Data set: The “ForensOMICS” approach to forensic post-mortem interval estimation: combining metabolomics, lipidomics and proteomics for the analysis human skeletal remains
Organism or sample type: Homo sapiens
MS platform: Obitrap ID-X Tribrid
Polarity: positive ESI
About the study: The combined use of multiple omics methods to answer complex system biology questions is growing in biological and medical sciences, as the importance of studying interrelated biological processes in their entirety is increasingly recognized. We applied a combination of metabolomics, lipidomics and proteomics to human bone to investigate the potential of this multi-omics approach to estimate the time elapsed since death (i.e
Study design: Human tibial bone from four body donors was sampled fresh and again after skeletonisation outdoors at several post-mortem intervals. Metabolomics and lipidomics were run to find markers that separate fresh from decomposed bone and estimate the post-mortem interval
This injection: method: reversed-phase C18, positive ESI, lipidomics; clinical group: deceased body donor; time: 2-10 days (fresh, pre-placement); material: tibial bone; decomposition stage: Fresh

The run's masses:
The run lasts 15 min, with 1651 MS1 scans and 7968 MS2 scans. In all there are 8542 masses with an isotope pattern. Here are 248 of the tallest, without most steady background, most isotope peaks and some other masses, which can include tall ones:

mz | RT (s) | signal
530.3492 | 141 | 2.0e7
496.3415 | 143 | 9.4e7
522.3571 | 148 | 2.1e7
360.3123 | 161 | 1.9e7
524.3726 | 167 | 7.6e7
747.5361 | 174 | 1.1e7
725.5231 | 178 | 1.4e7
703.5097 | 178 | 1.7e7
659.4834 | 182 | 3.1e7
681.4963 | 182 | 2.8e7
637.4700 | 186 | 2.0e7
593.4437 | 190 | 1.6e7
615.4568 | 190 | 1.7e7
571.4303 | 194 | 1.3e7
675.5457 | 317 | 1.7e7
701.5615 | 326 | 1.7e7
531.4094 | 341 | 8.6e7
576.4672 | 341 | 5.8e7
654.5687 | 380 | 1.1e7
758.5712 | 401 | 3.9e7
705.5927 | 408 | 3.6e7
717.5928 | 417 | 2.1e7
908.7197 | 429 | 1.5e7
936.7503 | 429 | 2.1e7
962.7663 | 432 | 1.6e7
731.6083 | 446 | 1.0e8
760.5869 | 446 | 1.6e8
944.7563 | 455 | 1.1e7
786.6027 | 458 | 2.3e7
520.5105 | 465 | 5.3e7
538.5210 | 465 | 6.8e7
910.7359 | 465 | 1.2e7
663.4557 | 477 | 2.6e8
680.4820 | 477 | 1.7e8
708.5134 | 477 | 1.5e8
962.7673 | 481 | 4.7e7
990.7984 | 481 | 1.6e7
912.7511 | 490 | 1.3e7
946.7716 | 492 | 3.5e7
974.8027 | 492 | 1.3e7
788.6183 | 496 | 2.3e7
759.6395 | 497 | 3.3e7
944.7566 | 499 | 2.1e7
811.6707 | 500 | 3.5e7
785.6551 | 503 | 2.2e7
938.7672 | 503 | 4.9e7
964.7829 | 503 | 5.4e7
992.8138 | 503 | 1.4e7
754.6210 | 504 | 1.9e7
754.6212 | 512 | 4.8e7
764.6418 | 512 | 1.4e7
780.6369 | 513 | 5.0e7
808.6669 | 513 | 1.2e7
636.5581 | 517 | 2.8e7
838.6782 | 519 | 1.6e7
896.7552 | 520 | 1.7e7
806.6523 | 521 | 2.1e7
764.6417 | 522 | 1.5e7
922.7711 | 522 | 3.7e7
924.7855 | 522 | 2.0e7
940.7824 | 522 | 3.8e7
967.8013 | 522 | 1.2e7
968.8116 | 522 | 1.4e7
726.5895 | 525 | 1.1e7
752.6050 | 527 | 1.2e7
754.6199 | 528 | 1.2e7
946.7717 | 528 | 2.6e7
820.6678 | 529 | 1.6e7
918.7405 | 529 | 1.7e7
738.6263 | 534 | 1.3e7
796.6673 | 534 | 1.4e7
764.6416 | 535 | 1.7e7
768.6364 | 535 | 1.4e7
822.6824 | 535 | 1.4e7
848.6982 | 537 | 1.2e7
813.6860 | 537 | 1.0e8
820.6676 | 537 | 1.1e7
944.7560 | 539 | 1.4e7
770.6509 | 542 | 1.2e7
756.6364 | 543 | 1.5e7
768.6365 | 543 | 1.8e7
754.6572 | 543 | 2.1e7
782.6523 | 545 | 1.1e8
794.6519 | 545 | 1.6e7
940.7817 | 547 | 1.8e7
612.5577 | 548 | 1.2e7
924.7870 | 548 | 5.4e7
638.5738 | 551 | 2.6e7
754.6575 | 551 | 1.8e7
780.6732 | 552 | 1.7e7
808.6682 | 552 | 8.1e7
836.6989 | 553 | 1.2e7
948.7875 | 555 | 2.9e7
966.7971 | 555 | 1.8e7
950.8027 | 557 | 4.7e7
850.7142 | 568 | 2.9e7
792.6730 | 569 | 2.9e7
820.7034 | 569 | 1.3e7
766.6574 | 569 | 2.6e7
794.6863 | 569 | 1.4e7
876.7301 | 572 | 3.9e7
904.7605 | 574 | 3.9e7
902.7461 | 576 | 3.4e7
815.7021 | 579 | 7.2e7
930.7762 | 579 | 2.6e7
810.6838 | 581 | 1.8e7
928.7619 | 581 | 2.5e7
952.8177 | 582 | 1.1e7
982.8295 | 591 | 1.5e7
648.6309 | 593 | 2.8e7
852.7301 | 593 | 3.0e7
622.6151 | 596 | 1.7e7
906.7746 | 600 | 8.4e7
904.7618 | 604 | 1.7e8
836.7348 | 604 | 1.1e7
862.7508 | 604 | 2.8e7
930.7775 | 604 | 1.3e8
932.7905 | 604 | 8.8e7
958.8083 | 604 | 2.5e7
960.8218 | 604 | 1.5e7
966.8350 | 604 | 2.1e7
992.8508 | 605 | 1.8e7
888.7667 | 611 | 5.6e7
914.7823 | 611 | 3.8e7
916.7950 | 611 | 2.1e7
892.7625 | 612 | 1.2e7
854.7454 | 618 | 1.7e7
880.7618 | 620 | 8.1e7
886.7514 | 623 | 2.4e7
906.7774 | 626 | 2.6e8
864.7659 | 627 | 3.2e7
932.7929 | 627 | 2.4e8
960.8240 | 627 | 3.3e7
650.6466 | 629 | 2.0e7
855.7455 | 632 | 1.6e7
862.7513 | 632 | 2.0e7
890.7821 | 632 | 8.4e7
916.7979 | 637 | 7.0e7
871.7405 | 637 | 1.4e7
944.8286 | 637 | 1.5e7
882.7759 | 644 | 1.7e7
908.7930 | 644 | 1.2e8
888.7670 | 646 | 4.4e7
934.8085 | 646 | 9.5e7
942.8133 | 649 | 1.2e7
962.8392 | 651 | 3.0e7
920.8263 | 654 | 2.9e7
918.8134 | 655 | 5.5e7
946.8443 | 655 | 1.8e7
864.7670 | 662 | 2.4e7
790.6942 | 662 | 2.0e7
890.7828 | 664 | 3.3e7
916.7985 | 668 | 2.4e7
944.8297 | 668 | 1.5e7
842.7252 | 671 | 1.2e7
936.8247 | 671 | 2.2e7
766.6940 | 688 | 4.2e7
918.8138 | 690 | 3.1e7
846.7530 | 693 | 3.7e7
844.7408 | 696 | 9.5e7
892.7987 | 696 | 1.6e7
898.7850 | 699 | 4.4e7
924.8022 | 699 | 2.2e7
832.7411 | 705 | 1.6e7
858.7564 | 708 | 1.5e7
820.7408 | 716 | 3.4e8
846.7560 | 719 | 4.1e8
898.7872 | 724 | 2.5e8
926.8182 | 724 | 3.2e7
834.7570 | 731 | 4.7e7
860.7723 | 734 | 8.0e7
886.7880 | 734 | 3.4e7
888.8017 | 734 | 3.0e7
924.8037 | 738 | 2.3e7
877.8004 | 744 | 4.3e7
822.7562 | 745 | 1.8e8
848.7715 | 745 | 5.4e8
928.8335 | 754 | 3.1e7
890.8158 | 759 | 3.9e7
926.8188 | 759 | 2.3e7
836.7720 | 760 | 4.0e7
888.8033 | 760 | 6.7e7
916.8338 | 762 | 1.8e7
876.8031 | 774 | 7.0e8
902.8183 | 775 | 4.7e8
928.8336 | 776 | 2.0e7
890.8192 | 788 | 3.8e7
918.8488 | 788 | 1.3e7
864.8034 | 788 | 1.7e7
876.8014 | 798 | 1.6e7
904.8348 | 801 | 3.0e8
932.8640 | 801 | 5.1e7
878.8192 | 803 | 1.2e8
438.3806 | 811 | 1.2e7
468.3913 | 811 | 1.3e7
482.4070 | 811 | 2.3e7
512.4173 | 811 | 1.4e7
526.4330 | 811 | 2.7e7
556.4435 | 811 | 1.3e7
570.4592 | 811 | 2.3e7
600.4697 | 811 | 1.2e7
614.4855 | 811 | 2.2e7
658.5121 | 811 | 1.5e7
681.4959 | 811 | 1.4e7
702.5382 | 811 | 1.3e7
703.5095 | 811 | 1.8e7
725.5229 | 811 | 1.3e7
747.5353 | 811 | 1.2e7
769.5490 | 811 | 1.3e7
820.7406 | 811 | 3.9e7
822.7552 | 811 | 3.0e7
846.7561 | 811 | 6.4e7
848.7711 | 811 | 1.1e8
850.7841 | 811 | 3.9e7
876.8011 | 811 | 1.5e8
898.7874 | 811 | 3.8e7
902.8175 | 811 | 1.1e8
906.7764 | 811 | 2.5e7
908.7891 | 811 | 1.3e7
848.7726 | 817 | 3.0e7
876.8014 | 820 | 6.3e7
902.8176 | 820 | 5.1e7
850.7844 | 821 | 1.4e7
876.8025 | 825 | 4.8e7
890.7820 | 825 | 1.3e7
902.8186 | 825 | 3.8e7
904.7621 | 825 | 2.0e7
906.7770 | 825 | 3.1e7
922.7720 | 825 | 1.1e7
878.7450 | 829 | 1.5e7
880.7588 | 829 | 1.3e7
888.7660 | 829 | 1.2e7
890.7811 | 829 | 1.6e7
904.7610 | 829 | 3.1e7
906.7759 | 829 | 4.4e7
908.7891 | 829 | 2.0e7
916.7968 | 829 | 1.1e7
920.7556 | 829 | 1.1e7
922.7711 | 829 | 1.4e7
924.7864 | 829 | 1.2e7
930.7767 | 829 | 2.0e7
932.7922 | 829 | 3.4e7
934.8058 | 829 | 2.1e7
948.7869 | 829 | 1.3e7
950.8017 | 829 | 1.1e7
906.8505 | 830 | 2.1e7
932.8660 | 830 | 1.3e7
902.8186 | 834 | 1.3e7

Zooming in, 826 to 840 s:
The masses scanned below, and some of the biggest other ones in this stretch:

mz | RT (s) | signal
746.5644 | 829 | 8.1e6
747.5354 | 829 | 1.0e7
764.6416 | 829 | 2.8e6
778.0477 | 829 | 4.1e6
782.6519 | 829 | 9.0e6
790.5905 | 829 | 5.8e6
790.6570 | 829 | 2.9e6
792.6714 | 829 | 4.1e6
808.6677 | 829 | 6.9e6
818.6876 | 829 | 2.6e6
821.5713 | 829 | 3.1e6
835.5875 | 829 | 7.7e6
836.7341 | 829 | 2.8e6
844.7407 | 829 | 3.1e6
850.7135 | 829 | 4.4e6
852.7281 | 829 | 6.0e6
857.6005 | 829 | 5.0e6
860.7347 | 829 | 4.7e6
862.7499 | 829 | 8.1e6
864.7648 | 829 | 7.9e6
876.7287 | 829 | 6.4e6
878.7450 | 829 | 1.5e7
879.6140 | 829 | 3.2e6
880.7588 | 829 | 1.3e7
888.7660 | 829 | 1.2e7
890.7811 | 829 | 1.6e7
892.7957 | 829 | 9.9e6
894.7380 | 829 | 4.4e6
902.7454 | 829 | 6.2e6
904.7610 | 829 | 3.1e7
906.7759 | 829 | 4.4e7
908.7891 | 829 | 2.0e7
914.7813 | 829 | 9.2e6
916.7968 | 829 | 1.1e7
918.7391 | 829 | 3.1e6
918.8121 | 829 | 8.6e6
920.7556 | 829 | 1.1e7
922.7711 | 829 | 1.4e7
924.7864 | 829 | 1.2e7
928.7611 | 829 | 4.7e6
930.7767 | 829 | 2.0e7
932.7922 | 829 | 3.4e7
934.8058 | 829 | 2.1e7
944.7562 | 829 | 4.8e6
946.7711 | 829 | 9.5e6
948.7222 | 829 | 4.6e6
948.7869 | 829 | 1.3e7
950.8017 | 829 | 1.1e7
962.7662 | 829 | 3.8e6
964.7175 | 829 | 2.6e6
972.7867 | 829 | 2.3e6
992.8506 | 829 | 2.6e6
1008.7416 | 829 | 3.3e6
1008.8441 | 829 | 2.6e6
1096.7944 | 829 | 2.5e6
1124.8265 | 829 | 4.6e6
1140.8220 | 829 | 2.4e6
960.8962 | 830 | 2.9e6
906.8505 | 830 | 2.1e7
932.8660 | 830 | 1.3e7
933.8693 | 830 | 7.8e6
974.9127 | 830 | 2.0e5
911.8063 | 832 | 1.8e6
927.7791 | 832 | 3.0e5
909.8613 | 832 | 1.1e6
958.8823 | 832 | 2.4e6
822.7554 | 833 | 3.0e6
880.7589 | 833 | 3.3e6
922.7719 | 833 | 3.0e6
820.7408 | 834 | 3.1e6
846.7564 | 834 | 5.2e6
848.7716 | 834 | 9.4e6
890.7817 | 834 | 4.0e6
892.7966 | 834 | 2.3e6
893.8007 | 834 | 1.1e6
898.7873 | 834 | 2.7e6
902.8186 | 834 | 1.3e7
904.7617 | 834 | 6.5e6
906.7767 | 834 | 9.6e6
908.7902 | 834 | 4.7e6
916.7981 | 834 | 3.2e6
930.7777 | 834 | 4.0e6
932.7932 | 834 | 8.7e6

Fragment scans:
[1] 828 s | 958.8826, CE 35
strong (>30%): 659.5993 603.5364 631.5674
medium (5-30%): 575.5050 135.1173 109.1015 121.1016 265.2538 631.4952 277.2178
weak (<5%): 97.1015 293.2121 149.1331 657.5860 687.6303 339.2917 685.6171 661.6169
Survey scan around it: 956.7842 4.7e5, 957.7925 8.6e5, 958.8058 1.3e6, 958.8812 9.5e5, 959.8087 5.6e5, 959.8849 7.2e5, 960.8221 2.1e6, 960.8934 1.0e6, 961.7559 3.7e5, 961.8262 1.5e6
Likely formula C61H112O6 ([M+NH4]+, ion C61H116NO6+). Estimated probability 0.96. Class: Glycerolipids.
Assigned peaks: 97.1015 C7H13+ | 109.1015 C8H13+ | 149.1331 C11H17+ | 265.2538 C18H33O+ | 293.2121 C18H29O3+ | 575.5050 C37H67O4+ | 603.5364 C39H71O4+ | 631.5674 C41H75O4+ | 659.5993 C43H79O4+ | 687.6303 C45H83O4+

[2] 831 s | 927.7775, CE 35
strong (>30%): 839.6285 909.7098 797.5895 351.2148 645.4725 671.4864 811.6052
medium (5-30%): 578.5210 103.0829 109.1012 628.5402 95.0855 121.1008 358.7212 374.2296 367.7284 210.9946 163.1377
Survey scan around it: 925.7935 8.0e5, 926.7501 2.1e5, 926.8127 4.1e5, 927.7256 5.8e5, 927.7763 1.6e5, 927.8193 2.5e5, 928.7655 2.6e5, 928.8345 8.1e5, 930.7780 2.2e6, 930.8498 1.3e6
Ion formula probably C57H108KO6+. This ion alone may not settle the call. The spectrum may be mixed.

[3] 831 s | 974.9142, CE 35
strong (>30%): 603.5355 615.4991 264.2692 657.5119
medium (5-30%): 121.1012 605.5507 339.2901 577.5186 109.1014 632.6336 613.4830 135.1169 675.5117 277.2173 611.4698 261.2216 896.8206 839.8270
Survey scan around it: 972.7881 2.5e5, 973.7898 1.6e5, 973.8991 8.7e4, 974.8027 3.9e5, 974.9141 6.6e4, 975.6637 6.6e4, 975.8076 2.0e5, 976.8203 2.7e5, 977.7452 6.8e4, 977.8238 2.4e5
Ion formula probably C62H120NO6+. Estimated probability 0.80. The spectrum may be mixed.
Assigned peaks: 109.1014 C8H13+ | 261.2216 C18H29O+ | 264.2692 C18H34N+ | 277.2173 C18H29O2+ | 339.2901 C21H39O3+ | 577.5186 C37H69O4+ | 603.5355 C39H71O4+ | 605.5507 C39H73O4+ | 632.6336 C42H82NO2+ | 839.8270 C60H105N+• | 896.8206 C59H108O5+•

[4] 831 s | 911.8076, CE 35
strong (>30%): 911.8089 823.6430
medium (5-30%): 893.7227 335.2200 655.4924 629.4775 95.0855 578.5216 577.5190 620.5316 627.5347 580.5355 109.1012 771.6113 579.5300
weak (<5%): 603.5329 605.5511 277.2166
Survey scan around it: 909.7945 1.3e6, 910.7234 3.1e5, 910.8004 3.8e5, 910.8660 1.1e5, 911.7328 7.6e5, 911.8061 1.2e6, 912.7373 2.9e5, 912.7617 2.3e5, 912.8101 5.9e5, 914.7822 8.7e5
Ion formula probably C57H108NaO6+. This scan alone may not settle the call.

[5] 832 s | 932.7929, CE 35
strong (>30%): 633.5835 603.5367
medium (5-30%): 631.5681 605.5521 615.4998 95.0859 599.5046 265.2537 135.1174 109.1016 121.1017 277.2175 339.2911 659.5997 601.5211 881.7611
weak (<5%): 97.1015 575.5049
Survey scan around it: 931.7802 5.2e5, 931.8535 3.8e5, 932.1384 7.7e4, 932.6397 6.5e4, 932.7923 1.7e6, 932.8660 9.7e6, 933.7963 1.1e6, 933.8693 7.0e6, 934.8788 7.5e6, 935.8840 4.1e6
Ion formula probably C57H106NO8+. The spectrum may be mixed.
Assigned peaks: 95.0859 C7H11+ | 97.1015 C7H13+ | 109.1016 C8H13+ | 265.2537 C18H33O+ | 277.2175 C18H29O2+ | 339.2911 C21H39O3+ | 575.5049 C37H67O4+ | 599.5046 C39H67O4+ | 601.5211 C39H69O4+ | 603.5367 C39H71O4+ | 605.5521 C39H73O4+ | 615.4998 C39H67O5+ | 631.5681 C41H75O4+ | 633.5835 C41H77O4+ | 659.5997 C43H79O4+

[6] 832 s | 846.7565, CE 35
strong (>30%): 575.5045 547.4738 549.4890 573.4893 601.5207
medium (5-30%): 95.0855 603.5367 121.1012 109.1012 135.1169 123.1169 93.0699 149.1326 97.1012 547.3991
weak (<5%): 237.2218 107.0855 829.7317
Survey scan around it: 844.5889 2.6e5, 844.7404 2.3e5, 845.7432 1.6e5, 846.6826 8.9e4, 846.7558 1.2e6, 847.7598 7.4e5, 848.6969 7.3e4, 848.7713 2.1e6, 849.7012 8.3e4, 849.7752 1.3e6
triacylglycerol; TG 50:3; C53H96O6; [M+NH4]+.
Assigned peaks: 93.0699 C7H9+ | 95.0855 C7H11+ | 97.1012 C7H13+ | 107.0855 C8H11+ | 109.1012 C8H13+ | 123.1169 C9H15+ | 149.1326 C11H17+ | 237.2218 C16H29O+ | 547.4738 C35H63O4+ | 549.4890 C35H65O4+ | 573.4893 C37H65O4+ | 575.5045 C37H67O4+ | 601.5207 C39H69O4+ | 603.5367 C39H71O4+

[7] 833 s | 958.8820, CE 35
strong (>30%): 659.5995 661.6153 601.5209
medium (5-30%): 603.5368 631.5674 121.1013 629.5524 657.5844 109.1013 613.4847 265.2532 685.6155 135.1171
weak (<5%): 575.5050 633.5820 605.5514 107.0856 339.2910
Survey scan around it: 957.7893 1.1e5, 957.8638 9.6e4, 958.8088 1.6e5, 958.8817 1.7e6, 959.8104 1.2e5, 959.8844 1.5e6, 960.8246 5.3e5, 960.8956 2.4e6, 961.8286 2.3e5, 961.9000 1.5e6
triacylglycerol; TG 58:3; C61H112O6; [M+NH4]+.
Assigned peaks: 107.0856 C8H11+ | 109.1013 C8H13+ | 265.2532 C18H33O+ | 339.2910 C21H39O3+ | 575.5050 C37H67O4+ | 601.5209 C39H69O4+ | 603.5368 C39H71O4+ | 605.5514 C39H73O4+ | 629.5524 C41H73O4+ | 631.5674 C41H75O4+ | 633.5820 C41H77O4+ | 657.5844 C43H77O4+ | 659.5995 C43H79O4+ | 661.6153 C43H81O4+ | 685.6155 C45H81O4+

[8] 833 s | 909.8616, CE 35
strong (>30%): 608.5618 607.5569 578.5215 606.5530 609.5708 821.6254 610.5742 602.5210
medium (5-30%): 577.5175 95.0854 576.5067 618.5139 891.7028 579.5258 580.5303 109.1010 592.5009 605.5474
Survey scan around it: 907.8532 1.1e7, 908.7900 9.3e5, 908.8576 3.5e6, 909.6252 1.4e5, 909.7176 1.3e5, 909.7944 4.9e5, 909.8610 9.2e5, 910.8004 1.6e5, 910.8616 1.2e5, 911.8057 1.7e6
The ion is C56H113N2O6+. This ion alone may not settle the call.

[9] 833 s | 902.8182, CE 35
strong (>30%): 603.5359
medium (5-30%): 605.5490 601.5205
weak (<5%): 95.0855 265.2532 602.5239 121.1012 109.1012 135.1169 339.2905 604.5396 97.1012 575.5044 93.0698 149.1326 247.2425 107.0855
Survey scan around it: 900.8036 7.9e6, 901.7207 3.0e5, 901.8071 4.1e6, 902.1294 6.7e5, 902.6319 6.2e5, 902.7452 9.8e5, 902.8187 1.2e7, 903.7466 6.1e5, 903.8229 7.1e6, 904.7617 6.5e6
Lipid: TG 54:3 (C57H104O6, [M+NH4]+).
Assigned peaks: 95.0855 C7H11+ | 265.2532 C18H33O+ | 601.5205 C39H69O4+ | 603.5359 C39H71O4+ | 605.5490 C39H73O4+

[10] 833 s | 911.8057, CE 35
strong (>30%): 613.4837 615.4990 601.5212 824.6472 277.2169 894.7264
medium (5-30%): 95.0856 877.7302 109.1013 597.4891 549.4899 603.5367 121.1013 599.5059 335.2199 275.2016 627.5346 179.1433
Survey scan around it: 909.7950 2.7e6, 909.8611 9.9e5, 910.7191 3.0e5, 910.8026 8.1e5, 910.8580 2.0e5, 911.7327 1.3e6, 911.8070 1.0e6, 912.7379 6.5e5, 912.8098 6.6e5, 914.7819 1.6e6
Ion formula probably C54H107N2O8+. The call may need more than this one scan. The spectrum may be mixed.

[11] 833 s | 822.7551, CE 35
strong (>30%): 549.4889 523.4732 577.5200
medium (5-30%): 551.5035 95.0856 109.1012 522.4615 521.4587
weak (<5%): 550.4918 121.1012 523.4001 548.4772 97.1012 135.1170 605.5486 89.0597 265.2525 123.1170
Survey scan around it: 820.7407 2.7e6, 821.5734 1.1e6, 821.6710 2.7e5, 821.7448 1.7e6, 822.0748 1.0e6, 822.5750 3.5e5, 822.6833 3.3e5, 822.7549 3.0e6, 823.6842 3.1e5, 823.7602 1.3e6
[M+NH4]+ of TG 48:1, C51H96O6 (rule-based lipid annotation).
Assigned peaks: 95.0856 C7H11+ | 109.1012 C8H13+ | 521.4587 C33H61O4+ | 523.4732 C33H63O4+ | 549.4889 C35H65O4+ | 551.5035 C35H67O4+ | 577.5200 C37H69O4+

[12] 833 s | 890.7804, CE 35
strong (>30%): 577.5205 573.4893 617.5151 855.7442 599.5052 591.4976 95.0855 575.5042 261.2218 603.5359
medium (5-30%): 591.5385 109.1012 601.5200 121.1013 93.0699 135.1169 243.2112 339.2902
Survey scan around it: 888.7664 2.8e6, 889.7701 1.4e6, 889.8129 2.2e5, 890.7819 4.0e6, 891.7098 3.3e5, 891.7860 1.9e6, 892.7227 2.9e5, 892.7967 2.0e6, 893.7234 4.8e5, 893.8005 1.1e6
Likely formula C55H100O7 ([M+NH4]+, ion C55H104NO7+). Estimated probability 0.95.
Assigned peaks: 93.0699 C7H9+ | 95.0855 C7H11+ | 109.1012 C8H13+ | 243.2112 C18H27+ | 261.2218 C18H29O+ | 339.2902 C21H39O3+ | 573.4893 C37H65O4+ | 575.5042 C37H67O4+ | 577.5205 C37H69O4+ | 591.4976 C37H67O5+ | 601.5200 C39H69O4+ | 603.5359 C39H71O4+ | 617.5151 C39H69O5+ | 855.7442 C55H99O6+ loss of H2O + NH3

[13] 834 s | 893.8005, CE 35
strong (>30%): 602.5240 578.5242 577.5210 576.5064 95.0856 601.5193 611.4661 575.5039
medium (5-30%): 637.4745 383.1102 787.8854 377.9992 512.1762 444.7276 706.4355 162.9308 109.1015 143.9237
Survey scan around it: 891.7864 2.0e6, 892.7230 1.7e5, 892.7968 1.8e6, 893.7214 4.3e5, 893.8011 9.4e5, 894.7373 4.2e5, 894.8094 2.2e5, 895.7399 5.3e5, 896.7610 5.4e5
The ion is C55H106NO7+. What was isolated is the M+1 isotope of that ion.

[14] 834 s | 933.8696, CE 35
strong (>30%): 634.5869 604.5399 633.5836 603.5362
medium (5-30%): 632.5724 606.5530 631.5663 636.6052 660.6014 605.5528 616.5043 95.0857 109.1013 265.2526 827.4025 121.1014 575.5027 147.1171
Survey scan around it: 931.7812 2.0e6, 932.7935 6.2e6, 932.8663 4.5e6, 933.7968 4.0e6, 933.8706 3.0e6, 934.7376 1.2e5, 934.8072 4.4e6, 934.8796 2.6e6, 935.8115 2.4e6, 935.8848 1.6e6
The ion is C59H114NO6+. What was isolated is the M+1 isotope of that ion. The spectrum may be mixed.

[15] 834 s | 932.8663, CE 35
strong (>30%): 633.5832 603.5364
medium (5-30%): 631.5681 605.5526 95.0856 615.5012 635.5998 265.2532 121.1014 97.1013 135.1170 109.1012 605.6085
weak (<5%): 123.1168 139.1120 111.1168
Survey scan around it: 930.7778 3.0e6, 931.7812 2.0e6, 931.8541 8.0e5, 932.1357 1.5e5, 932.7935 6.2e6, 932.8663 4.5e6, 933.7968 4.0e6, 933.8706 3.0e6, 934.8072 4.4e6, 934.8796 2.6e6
Likely formula C59H110O6 ([M+NH4]+, ion C59H114NO6+). Estimated probability 0.96.
Assigned peaks: 95.0856 C7H11+ | 97.1013 C7H13+ | 109.1012 C8H13+ | 123.1168 C9H15+ | 265.2532 C18H33O+ | 603.5364 C39H71O4+ | 605.5526 C39H73O4+ | 631.5681 C41H75O4+ | 633.5832 C41H77O4+ | 635.5998 C41H79O4+

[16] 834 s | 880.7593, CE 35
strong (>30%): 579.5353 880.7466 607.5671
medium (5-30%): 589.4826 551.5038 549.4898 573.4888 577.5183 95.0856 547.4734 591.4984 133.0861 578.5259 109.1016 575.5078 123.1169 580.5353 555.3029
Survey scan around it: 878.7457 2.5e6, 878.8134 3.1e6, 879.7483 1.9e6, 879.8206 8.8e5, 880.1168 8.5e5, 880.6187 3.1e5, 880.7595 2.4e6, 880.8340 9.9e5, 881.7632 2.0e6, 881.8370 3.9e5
Likely formula C53H98O8 ([M+NH4]+, ion C53H102NO8+). This scan alone may not settle the call. Estimated probability 0.85.
Assigned peaks: 95.0856 C7H11+ | 109.1016 C8H13+ | 123.1169 C9H15+ | 547.4734 C35H63O4+ | 549.4898 C35H65O4+ | 551.5038 C35H67O4+ | 577.5183 C37H69O4+ | 579.5353 C37H71O4+ | 591.4984 C37H67O5+ | 607.5671 C39H75O4+

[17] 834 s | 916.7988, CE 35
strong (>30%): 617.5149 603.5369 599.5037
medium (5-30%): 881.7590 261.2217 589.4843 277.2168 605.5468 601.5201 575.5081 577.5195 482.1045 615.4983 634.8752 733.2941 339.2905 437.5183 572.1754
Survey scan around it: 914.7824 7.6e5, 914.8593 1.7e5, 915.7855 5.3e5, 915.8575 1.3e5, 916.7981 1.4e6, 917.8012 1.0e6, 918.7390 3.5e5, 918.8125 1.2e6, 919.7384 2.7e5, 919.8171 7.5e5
Likely formula C57H102O7 ([M+NH4]+, ion C57H106NO7+). Estimated probability 0.90.
Assigned peaks: 261.2217 C18H29O+ | 277.2168 C18H29O2+ | 339.2905 C21H39O3+ | 577.5195 C37H69O4+ | 589.4843 C37H65O5+ | 599.5037 C39H67O4+ | 601.5201 C39H69O4+ | 603.5369 C39H71O4+ | 615.4983 C39H67O5+ | 617.5149 C39H69O5+ | 881.7590 C57H101O6+ loss of H2O + NH3

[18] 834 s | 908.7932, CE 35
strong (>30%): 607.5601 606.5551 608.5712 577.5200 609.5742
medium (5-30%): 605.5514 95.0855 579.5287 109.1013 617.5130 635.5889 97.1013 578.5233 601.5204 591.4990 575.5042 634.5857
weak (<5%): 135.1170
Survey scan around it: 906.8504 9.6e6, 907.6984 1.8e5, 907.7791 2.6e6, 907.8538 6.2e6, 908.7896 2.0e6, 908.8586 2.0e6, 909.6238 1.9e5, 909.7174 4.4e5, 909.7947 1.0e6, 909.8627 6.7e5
By mass alone: 109.1013 C8H13+, 97.1013 C7H13+, 95.0855 C7H11+. Formula: undetermined. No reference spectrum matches. The spectrum may be mixed.

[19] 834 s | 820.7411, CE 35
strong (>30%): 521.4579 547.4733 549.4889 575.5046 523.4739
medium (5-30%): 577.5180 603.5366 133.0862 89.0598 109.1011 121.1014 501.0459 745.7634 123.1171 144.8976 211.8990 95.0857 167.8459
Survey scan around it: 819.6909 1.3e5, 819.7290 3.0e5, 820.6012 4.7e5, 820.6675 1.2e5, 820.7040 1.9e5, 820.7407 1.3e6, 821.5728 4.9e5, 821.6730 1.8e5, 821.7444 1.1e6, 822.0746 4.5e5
[M+NH4]+ of TG 48:2, C51H94O6 (rule-based lipid annotation).
Assigned peaks: 95.0857 C7H11+ | 109.1011 C8H13+ | 123.1171 C9H15+ | 521.4579 C33H61O4+ | 523.4739 C33H63O4+ | 547.4733 C35H63O4+ | 549.4889 C35H65O4+ | 575.5046 C37H67O4+ | 577.5180 C37H69O4+ | 603.5366 C39H71O4+

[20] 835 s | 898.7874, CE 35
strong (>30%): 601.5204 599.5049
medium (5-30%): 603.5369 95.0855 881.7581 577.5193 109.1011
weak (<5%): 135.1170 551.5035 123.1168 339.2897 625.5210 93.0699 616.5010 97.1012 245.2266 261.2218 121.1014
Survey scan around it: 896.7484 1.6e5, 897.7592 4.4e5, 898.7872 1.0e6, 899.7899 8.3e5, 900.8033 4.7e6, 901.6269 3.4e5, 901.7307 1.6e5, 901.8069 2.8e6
Likely formula C57H100O6 ([M+NH4]+, ion C57H104NO6+). Estimated probability 0.98.
Assigned peaks: 95.0855 C7H11+ | 109.1011 C8H13+ | 577.5193 C37H69O4+ | 599.5049 C39H67O4+ | 601.5204 C39H69O4+ | 603.5369 C39H71O4+ | 881.7581 C57H101O6+ loss of NH3

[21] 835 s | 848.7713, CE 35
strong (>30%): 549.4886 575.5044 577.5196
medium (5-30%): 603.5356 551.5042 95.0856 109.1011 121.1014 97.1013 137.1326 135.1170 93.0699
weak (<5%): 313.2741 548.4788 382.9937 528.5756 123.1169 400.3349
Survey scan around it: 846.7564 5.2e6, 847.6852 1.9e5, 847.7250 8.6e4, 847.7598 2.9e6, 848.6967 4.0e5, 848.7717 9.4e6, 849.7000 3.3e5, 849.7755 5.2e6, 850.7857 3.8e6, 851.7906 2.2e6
Lipid: TG 50:2 (C53H98O6, [M+NH4]+).
Assigned peaks: 93.0699 C7H9+ | 95.0856 C7H11+ | 97.1013 C7H13+ | 109.1011 C8H13+ | 123.1169 C9H15+ | 137.1326 C10H17+ | 313.2741 C19H37O3+ | 549.4886 C35H65O4+ | 551.5042 C35H67O4+ | 575.5044 C37H67O4+ | 577.5196 C37H69O4+ | 603.5356 C39H71O4+

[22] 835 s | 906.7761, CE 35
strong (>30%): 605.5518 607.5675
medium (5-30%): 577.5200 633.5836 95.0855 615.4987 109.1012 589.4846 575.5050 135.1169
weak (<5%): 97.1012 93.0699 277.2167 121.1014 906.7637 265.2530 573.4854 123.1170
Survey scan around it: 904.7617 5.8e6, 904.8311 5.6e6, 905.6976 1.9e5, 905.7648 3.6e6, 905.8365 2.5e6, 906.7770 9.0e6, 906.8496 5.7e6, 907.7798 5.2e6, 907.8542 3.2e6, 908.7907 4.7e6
Ion formula probably C55H104NO8+.
Assigned peaks: 93.0699 C7H9+ | 95.0855 C7H11+ | 97.1012 C7H13+ | 109.1012 C8H13+ | 575.5050 C37H67O4+ | 577.5200 C37H69O4+ | 589.4846 C37H65O5+ | 605.5518 C39H73O4+ | 607.5675 C39H75O4+ | 633.5836 C41H77O4+

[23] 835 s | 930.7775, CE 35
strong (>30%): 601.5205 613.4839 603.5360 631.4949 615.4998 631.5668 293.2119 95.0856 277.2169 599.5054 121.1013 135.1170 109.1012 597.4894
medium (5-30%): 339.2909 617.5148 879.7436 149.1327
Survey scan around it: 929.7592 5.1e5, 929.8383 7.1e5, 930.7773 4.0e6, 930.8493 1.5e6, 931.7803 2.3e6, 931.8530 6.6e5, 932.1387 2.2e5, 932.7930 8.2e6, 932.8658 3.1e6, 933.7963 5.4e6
Ion formula probably C57H104NO8+.
Assigned peaks: 95.0856 C7H11+ | 109.1012 C8H13+ | 149.1327 C11H17+ | 277.2169 C18H29O2+ | 293.2119 C18H29O3+ | 339.2909 C21H39O3+ | 597.4894 C39H65O4+ | 599.5054 C39H67O4+ | 601.5205 C39H69O4+ | 603.5360 C39H71O4+ | 613.4839 C39H65O5+ | 615.4998 C39H67O5+ | 617.5148 C39H69O5+ | 631.4949 C39H67O6+ | 631.5668 C41H75O4+

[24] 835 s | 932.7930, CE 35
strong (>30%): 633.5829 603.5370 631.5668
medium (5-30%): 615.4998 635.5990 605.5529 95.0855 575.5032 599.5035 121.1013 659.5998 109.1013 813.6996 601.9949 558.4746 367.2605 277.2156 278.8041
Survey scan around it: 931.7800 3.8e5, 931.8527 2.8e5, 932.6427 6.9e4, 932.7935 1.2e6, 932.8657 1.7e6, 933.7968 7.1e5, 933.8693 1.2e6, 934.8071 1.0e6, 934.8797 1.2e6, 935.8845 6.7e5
Ion formula probably C57H106NO8+. The spectrum may be mixed.
Assigned peaks: 95.0855 C7H11+ | 109.1013 C8H13+ | 277.2156 C18H29O2+ | 558.4746 C32H64NO6+ | 575.5032 C37H67O4+ | 599.5035 C39H67O4+ | 603.5370 C39H71O4+ | 605.5529 C39H73O4+ | 615.4998 C39H67O5+ | 631.5668 C41H75O4+ | 633.5829 C41H77O4+ | 635.5990 C41H79O4+ | 659.5998 C43H79O4+

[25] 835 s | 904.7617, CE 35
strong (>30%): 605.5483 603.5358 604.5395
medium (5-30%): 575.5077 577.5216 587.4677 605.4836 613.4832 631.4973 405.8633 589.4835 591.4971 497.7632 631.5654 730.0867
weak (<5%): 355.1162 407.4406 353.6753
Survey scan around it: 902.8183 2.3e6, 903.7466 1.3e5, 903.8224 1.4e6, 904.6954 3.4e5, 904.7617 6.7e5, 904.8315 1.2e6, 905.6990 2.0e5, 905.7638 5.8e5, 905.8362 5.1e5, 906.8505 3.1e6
Ion formula probably C55H102NO8+. The spectrum may be mixed.
Assigned peaks: 577.5216 C37H69O4+ | 587.4677 C37H63O5+ | 589.4835 C37H65O5+ | 591.4971 C37H67O5+ | 603.5358 C39H71O4+ | 605.5483 C39H73O4+ | 631.5654 C41H75O4+

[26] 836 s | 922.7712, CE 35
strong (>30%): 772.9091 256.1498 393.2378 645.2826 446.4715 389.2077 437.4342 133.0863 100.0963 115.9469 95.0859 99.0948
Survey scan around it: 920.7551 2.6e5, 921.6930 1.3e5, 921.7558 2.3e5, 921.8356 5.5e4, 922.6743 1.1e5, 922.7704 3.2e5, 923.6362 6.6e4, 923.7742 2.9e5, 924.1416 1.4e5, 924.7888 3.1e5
Ion formula probably C55H104NO9+. This scan alone may not settle the call.

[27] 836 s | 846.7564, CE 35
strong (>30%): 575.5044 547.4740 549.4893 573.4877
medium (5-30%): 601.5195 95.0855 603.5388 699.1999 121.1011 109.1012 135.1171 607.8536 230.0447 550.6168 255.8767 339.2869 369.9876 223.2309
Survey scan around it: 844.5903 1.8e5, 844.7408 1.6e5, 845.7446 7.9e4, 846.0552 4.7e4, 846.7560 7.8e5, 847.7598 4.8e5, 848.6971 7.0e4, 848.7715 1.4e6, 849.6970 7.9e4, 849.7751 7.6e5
Lipid: TG 50:3 (C53H96O6, [M+NH4]+).
Assigned peaks: 95.0855 C7H11+ | 109.1012 C8H13+ | 547.4740 C35H63O4+ | 549.4893 C35H65O4+ | 573.4877 C37H65O4+ | 575.5044 C37H67O4+ | 601.5195 C39H69O4+

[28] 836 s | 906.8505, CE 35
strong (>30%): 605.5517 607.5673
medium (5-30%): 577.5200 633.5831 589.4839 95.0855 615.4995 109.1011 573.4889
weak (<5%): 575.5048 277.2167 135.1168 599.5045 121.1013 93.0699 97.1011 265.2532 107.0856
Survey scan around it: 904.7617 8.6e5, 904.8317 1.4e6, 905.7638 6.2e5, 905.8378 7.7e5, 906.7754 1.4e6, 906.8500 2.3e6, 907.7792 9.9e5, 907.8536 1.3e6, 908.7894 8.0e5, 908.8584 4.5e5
Comes out with scan 4, and together they fit one molecule, C57H108O6, as [M+Na]+ there and [M+NH4]+ here. Lipid: TG 54:1 (C57H108O6, [M+NH4]+).
Assigned peaks: 95.0855 C7H11+ | 109.1011 C8H13+ | 277.2167 C18H29O2+ | 577.5200 C37H69O4+ | 605.5517 C39H73O4+ | 607.5673 C39H75O4+ | 633.5831 C41H77O4+

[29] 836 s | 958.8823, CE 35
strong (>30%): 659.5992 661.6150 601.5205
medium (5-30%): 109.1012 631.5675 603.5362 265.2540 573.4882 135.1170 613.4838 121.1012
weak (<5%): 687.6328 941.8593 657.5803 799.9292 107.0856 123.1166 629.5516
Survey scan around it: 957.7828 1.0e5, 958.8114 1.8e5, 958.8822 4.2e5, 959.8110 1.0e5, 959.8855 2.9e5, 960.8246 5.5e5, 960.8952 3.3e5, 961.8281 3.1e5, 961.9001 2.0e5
Level 3: TG 58:3 | C61H112O6 | [M+NH4]+.
Assigned peaks: 107.0856 C8H11+ | 109.1012 C8H13+ | 123.1166 C9H15+ | 573.4882 C37H65O4+ | 601.5205 C39H69O4+ | 603.5362 C39H71O4+ | 629.5516 C41H73O4+ | 631.5675 C41H75O4+ | 657.5803 C43H77O4+ | 659.5992 C43H79O4+ | 661.6150 C43H81O4+

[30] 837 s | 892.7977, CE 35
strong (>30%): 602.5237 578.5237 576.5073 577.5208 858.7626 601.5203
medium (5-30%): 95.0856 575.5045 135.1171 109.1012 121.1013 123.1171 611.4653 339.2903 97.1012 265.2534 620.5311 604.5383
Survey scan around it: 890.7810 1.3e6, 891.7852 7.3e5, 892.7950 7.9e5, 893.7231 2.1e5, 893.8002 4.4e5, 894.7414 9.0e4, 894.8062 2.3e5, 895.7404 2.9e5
The ion is C55H106NO7+.

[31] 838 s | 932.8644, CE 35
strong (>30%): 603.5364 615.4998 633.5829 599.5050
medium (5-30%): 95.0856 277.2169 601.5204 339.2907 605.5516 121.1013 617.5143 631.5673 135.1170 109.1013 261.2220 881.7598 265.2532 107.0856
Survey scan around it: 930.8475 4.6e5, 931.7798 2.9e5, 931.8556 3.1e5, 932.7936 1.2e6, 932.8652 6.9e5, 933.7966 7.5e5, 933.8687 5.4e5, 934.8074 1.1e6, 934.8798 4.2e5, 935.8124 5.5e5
Ion formula probably C59H114NO6+. The spectrum may be mixed.
Assigned peaks: 95.0856 C7H11+ | 107.0856 C8H11+ | 109.1013 C8H13+ | 261.2220 C18H29O+ | 265.2532 C18H33O+ | 277.2169 C18H29O2+ | 339.2907 C21H39O3+ | 603.5364 C39H71O4+ | 605.5516 C39H73O4+ | 631.5673 C41H75O4+ | 633.5829 C41H77O4+

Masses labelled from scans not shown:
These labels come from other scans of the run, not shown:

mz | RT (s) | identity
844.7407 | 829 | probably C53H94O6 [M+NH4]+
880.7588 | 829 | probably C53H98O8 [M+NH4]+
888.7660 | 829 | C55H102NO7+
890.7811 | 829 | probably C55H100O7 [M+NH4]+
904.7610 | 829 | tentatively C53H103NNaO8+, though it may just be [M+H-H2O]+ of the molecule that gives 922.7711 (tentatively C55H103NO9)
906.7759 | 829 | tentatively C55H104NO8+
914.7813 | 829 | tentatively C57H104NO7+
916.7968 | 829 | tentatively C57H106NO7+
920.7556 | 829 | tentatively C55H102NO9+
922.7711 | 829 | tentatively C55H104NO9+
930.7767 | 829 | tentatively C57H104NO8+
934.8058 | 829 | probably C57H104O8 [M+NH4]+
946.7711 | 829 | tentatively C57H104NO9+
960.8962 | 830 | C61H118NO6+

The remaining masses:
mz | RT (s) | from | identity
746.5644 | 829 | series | probably an ethoxylated polymer, in a series 44.026 Da apart in neutral mass
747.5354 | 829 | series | probably an ethoxylated polymer, in a series 44.026 Da apart in neutral mass
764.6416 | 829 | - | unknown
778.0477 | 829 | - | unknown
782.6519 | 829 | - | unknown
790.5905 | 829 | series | probably an ethoxylated polymer, in a series 44.026 Da apart in neutral mass
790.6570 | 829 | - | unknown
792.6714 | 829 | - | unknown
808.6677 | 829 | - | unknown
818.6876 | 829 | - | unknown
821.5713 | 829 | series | probably an ethoxylated polymer, in a series 44.026 Da apart in neutral mass
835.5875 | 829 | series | probably an ethoxylated polymer, in a series 44.026 Da apart in neutral mass
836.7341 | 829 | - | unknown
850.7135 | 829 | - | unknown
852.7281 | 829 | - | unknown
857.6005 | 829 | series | probably an ethoxylated polymer, in a series 44.026 Da apart in neutral mass
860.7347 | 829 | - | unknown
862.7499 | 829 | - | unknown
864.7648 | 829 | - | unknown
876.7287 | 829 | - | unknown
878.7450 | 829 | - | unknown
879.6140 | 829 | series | probably an ethoxylated polymer, in a series 44.026 Da apart in neutral mass
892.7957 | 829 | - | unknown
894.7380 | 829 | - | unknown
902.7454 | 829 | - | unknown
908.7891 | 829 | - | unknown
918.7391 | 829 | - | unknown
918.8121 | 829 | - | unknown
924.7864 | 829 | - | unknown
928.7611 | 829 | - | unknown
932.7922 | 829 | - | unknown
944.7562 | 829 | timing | probably [M+Na]+ of the molecule that gives 922.7711 (tentatively C55H103NO9)
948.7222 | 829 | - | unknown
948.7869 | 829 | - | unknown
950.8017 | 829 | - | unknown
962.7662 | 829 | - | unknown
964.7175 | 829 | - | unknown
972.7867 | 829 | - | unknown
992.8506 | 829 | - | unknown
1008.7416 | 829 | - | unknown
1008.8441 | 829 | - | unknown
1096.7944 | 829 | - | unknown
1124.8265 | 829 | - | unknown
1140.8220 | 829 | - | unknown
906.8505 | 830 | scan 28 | TG 54:1, C57H108O6 [M+NH4]+
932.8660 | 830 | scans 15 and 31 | probably C59H110O6 [M+NH4]+
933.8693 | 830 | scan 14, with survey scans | probably an isotope peak of 932.8660
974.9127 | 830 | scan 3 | tentatively C62H120NO6+ (the spectrum may be mixed)
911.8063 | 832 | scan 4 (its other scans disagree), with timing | probably [M+Na]+ of the molecule that gives 906.8505 (TG 54:1)
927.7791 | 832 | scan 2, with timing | probably [M+K]+ of the molecule that gives 906.8505 (TG 54:1)
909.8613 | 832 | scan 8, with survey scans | probably an isotope peak of 906.8505, and not the ion that its scan alone suggests
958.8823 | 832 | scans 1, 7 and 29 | TG 58:3, C61H112O6 [M+NH4]+
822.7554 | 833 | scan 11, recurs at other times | TG 48:1, C51H96O6 [M+NH4]+ (perhaps background, or a peak's tail)
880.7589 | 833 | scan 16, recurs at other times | probably C53H98O8 [M+NH4]+ (perhaps background, or a peak's tail)
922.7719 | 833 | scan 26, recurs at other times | tentatively C55H104NO9+ (perhaps background, or a peak's tail)
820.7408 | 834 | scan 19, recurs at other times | TG 48:2, C51H94O6 [M+NH4]+ (perhaps background, or a peak's tail)
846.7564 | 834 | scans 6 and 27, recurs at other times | TG 50:3, C53H96O6 [M+NH4]+ (perhaps background, or a peak's tail)
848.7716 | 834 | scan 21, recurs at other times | TG 50:2, C53H98O6 [M+NH4]+ (perhaps background, or a peak's tail)
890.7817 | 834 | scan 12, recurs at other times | probably C55H100O7 [M+NH4]+ (perhaps background, or a peak's tail)
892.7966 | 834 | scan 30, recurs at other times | probably C55H106NO7+ (perhaps background, or a peak's tail)
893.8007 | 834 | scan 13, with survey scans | probably an isotope peak of 892.7966
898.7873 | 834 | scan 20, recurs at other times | probably C57H100O6 [M+NH4]+ (perhaps background, or a peak's tail)
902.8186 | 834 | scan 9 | TG 54:3, C57H104O6 [M+NH4]+
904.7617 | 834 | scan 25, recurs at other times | tentatively C55H102NO8+ (the spectrum may be mixed) (perhaps background, or a peak's tail)
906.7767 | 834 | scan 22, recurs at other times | tentatively C55H104NO8+ (perhaps background, or a peak's tail)
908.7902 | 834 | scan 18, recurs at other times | unknown (perhaps background, or a peak's tail)
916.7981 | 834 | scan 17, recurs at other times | probably C57H102O7 [M+NH4]+ (perhaps background, or a peak's tail)
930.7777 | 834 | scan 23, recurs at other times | tentatively C57H104NO8+ (perhaps background, or a peak's tail)
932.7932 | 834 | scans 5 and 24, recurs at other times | tentatively C57H106NO8+ (the spectrum may be mixed) (perhaps background, or a peak's tail)

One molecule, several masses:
- At 829 s, 2 masses probably come from one molecule, C55H103NO9: 922.7711 [M+H]+ and 944.7562 [M+Na]+.
- At 830 s, 3 masses probably come from one molecule, TG 54:1 (C57H108O6): 906.8505 [M+NH4]+, 911.8063 [M+Na]+ and 927.7791 [M+K]+.